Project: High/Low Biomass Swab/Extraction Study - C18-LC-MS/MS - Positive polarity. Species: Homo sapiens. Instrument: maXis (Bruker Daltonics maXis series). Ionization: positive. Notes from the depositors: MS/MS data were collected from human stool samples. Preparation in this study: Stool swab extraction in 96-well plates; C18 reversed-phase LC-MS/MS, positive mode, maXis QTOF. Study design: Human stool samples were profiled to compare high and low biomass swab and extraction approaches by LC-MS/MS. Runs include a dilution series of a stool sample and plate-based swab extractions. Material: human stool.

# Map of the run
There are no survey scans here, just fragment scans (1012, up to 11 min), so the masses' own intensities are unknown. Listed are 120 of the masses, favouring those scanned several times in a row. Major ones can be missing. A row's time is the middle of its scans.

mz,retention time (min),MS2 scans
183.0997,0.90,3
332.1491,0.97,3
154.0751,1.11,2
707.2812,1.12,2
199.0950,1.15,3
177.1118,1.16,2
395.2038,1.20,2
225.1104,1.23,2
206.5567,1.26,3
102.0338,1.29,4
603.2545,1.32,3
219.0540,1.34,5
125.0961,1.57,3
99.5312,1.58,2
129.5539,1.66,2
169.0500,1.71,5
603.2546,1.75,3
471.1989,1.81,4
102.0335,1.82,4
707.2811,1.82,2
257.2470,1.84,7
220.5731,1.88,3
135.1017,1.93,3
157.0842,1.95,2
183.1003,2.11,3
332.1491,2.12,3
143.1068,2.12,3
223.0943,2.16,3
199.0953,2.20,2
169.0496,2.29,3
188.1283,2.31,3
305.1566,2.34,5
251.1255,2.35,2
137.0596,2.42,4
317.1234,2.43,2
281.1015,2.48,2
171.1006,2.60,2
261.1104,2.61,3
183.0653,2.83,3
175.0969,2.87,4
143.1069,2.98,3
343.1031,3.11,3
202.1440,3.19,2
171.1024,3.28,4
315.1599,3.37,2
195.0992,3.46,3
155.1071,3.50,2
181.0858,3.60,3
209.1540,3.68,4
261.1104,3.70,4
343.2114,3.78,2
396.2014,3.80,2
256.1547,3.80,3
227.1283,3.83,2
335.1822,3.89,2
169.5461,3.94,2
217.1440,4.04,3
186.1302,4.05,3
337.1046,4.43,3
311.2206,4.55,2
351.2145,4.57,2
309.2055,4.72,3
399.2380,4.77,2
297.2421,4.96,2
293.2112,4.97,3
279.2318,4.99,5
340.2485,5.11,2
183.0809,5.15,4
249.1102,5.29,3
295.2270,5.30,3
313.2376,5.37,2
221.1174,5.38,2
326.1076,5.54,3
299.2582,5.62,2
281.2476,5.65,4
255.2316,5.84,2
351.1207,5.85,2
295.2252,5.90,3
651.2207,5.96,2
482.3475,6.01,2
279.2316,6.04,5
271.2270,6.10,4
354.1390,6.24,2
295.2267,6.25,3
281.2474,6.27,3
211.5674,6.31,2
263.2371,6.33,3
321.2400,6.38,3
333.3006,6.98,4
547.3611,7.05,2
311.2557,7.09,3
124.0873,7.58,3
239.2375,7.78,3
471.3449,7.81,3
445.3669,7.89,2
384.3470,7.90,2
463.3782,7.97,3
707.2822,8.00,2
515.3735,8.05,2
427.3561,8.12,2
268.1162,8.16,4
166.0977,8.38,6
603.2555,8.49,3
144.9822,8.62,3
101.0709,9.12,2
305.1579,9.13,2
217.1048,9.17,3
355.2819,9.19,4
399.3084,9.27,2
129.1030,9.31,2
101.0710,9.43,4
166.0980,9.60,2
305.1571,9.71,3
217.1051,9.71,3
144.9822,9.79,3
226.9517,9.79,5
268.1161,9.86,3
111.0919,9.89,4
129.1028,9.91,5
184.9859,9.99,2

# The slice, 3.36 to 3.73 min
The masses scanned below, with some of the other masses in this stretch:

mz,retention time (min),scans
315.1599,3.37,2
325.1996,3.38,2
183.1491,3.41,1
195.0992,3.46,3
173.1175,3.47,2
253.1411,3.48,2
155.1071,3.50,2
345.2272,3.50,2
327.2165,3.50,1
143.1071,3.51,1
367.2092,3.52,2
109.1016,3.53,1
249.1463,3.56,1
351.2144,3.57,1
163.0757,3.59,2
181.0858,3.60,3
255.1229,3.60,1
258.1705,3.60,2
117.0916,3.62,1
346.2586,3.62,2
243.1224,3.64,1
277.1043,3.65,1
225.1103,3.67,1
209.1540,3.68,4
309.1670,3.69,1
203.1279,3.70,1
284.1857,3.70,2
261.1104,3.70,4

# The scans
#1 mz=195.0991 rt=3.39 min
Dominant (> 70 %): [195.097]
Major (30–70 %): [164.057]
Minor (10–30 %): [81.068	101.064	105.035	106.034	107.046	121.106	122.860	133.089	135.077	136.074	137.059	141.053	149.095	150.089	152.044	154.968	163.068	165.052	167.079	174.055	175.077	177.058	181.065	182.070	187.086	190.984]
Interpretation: Losses from the precursor: CH5N to 164.057, C2H4O2 to 135.077. No confident formula. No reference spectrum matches.

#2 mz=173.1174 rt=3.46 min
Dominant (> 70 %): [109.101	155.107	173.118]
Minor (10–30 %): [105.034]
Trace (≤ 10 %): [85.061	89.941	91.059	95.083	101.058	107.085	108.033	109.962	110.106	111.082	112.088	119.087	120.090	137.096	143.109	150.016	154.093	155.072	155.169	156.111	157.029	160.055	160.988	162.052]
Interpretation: Losses from the precursor: H2O to 155.107, CH2O2 + H2O to 109.101. Ion C9H17O3+, likely [M+H]+ of C9H16O3; structure open. A better scan would help confirm this.

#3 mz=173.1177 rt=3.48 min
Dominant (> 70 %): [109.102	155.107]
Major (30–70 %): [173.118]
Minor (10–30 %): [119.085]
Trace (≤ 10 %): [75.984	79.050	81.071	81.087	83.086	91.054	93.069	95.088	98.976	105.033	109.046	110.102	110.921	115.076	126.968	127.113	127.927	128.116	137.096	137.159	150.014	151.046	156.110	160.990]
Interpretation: Fragments: 155.107 C9H15O2+, 109.102 C8H13+. The ion is C9H17O3+.

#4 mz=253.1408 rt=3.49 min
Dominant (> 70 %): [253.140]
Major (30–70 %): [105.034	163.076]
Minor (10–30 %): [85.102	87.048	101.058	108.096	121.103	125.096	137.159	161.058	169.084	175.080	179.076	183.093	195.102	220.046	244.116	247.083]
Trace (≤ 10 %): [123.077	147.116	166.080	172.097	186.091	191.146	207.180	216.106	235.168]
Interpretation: By mass alone: 85.102 C6H13+. No confident formula. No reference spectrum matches.

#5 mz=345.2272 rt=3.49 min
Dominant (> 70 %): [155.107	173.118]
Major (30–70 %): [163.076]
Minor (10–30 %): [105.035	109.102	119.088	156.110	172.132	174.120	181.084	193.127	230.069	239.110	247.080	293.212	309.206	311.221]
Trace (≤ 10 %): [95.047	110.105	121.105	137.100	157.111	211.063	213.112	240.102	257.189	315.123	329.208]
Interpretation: Comes out with scan 2, and together they fit one molecule, C9H16O3, as [M+H]+ there and [2M+H]+ here. The ion is then C18H33O6+.

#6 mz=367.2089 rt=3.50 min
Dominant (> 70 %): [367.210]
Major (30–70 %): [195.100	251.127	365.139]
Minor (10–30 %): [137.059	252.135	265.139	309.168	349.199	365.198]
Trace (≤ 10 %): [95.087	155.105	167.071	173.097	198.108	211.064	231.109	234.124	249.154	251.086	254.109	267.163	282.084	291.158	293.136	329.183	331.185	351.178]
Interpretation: Elutes with scan 2, and together they fit one molecule, C9H16O3, as [M+H]+ there and [2M+Na]+ here. From this scan alone: Losses from the precursor: H2O to 349.199, 2 H2O to 331.185. By mass alone: 95.087 C7H11+. No confident formula. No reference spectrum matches.

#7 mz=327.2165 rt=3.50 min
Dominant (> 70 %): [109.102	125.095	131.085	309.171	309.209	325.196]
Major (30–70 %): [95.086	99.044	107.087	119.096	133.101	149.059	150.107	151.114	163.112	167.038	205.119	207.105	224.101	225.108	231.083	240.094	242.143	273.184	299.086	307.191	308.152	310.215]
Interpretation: Losses from the precursor: 3 H2O to 273.184. Ion formula probably C18H31O5+. A better scan would help confirm this.

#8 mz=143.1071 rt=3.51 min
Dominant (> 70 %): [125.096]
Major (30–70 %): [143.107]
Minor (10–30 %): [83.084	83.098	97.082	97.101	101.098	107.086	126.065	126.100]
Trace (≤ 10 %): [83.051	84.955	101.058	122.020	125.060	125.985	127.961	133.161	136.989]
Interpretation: Losses from the precursor: H2O to 125.096, 2 H2O to 107.086, CH2O2 to 97.101. Ion C8H15O2+, likely [M+H]+ of C8H14O2; structure open. Likely class: Lactones. A better scan would help confirm this.
Possible structures for C8H14O2 [M+H]+ (probability): CCCC1CCCC(=O)O1 34%; gamma-Octanolactone, CCCCC1CCC(=O)O1 11%; not listed 55%

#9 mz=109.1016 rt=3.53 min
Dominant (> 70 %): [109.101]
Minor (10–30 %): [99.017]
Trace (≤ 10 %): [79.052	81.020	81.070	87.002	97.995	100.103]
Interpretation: Losses from the precursor: C2H4 to 81.070. Ion formula probably C8H13+.

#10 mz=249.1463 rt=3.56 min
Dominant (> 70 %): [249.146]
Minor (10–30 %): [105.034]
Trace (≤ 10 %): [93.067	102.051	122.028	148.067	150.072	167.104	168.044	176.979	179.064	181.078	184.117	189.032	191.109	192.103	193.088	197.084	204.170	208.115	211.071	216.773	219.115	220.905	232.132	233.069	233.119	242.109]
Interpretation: The ion is C13H22NaO3+. This ion alone may not settle the call.

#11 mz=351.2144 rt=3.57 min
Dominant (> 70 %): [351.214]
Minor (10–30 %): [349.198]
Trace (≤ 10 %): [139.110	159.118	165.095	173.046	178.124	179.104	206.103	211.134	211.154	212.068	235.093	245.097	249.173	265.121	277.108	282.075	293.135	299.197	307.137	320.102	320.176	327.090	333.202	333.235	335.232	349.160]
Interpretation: Losses from the precursor: H2O to 333.202. Ion formula probably C18H32NaO5+. This ion alone may not settle the call.

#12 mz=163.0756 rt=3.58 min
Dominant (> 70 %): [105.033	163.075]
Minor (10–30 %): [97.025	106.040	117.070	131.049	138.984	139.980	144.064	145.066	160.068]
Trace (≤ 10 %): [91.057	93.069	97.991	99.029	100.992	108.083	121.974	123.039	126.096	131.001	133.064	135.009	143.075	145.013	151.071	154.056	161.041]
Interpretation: Ion C10H11O2+, likely [M+H]+ of C10H10O2; structure open.
Possible structures for C10H10O2 [M+H]+ (probability): Benzoylacetone, CC(=O)CC(=O)c1ccccc1 31%; Allyl benzoate, C=CCOC(=O)c1ccccc1 13%; cyclopropyl benzoate, O=C(OC1CC1)c1ccccc1 5%; not listed 51%

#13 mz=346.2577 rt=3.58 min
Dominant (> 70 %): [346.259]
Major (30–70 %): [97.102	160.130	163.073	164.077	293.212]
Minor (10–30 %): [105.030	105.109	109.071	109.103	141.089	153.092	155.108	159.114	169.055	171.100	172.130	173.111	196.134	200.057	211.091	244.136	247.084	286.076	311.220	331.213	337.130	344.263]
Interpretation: Losses from the precursor: H2O + NH3 to 311.220. Ion formula probably C18H36NO5+. A better scan would help confirm this. Much of the strong signal is not assigned to this ion.

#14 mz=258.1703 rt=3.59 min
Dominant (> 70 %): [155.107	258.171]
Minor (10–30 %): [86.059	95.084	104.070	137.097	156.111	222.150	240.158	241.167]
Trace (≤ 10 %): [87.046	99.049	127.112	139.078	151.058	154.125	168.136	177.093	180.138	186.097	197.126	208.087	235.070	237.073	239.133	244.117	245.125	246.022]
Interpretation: Losses from the precursor: H2O to 240.158, 2 H2O to 222.150. Peaks explained: 240.158 C13H22NO3+, 155.107 C9H15O2+, 95.084 C7H11+, 86.059 C4H8NO+. Ion C13H24NO4+, likely [M+H]+ of C13H23NO4; structure open.

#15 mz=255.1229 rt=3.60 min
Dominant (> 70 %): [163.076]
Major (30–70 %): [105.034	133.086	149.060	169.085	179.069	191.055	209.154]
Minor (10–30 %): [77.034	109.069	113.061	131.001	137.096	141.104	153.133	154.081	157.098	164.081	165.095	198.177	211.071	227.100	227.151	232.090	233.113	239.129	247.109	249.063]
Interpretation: Ion formula probably C13H19O5+. Much of the strong signal is not assigned to this ion.

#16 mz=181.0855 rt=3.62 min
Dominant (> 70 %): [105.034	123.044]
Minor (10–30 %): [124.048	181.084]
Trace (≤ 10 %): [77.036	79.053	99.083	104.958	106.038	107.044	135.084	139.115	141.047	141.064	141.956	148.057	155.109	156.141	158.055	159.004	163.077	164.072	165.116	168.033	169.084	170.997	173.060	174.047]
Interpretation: Ion C10H13O3+, likely [M+H]+ of C10H12O3; structure open. A better scan would help confirm this.
Possible structures for C10H12O3 [M+H]+ (probability): 2-hydroxypropyl benzoate, CC(O)COC(=O)c1ccccc1 20%; Nigrosirpexin F, CC(=O)CCCC1=CC(=O)C(O)=C1 3%; not listed 77%

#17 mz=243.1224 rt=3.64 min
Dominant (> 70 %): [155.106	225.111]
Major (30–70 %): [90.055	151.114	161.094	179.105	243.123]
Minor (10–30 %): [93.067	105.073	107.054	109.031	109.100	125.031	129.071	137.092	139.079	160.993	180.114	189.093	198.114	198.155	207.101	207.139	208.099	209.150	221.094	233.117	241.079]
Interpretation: Losses from the precursor: H2O to 225.111, 2 H2O to 207.101, CH2O2 + H2O to 179.105. Ion formula probably C12H19O5+. Much of the strong signal is not assigned to this ion.

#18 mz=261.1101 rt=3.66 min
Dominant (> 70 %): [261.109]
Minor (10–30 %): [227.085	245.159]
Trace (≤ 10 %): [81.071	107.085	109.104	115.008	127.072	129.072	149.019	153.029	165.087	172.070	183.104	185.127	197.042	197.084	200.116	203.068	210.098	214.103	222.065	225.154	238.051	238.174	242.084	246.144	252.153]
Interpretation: Ion formula probably C13H18NaO4+. This ion alone may not settle the call.

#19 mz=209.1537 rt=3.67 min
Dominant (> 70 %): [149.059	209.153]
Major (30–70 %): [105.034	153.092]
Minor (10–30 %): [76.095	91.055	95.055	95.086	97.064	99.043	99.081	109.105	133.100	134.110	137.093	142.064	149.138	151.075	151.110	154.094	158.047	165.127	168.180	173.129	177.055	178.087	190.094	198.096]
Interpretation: Losses from the precursor: C4H8 to 153.092. The ion is C13H21O2+.

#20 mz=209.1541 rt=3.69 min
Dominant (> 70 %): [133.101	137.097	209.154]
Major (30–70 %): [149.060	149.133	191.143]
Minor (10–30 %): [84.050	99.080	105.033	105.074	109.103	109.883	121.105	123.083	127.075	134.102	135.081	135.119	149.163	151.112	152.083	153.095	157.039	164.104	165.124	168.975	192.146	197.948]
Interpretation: The ion is C13H21O2+.
Possible structures for C13H20O2 [M+H]+ (probability): CC(=O)C=CC12OC1(C)CCCC2(C)C 23%; CC1=CC(=O)CC(C)(C)C1C=CC(C)O 3%; Nectriatone C, CC(=O)C=CC1(C)C(C)CCC(=O)C1C 3%; not listed 71%

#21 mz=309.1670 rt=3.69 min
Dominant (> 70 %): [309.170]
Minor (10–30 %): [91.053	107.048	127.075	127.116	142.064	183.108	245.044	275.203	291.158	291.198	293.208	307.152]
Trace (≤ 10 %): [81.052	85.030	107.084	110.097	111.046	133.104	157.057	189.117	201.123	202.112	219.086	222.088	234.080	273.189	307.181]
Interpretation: Ion formula probably C15H26NaO5+. The call may need more than this one scan.

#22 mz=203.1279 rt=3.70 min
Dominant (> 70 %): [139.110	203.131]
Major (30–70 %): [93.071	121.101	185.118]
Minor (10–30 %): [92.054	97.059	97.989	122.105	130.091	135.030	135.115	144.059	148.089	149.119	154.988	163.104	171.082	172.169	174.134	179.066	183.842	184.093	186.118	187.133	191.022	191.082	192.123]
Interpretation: Losses from the precursor: H2O to 185.118, CH2O2 + H2O to 139.110. Tentative formulas, best first: C10H19O4+, score 0.80. If right, neutral C10H18O4, [M+H]+. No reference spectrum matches.

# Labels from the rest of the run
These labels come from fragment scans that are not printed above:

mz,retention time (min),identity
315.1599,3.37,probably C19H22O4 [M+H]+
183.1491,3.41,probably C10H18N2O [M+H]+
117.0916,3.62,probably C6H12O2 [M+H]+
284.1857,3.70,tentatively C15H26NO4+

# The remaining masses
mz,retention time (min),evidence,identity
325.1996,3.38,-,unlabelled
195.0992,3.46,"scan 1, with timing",probably [M+Na]+ of the molecule that gives 173.1175 (C9H16O3)
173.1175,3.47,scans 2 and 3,probably C9H16O3 [M+H]+
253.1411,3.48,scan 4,unlabelled
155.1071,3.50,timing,probably [M+H-H2O]+ of the molecule that gives 173.1175 (C9H16O3)
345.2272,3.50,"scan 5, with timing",probably [2M+H]+ of the molecule that gives 173.1175 (C9H16O3)
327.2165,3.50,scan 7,tentatively C18H31O5+
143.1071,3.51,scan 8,probably C8H14O2 [M+H]+
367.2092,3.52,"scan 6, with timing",probably [2M+Na]+ of the molecule that gives 173.1175 (C9H16O3)
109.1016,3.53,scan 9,tentatively C8H13+
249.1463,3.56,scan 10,probably C13H22NaO3+
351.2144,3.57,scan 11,tentatively C18H32NaO5+
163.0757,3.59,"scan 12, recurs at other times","probably C10H10O2 [M+H]+ (perhaps background, or a peak's tail)"
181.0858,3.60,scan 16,probably C10H12O3 [M+H]+
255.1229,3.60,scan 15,tentatively C13H19O5+ (the spectrum may be mixed)
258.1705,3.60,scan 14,probably C13H23NO4 [M+H]+
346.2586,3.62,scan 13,tentatively C18H36NO5+ (the spectrum may be mixed)
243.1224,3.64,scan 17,tentatively C12H19O5+ (the spectrum may be mixed)
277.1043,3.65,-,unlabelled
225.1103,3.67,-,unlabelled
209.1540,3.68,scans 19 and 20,probably C13H21O2+
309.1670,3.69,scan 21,tentatively C15H26NaO5+
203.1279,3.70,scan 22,unlabelled
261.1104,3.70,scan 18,tentatively C13H18NaO4+

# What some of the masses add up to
- At 3.47 min, 5 masses probably come from one molecule, C9H16O3: 173.1175 [M+H]+, 195.0992 [M+Na]+, 155.1071 [M+H-H2O]+, 345.2272 [2M+H]+ and 367.2092 [2M+Na]+.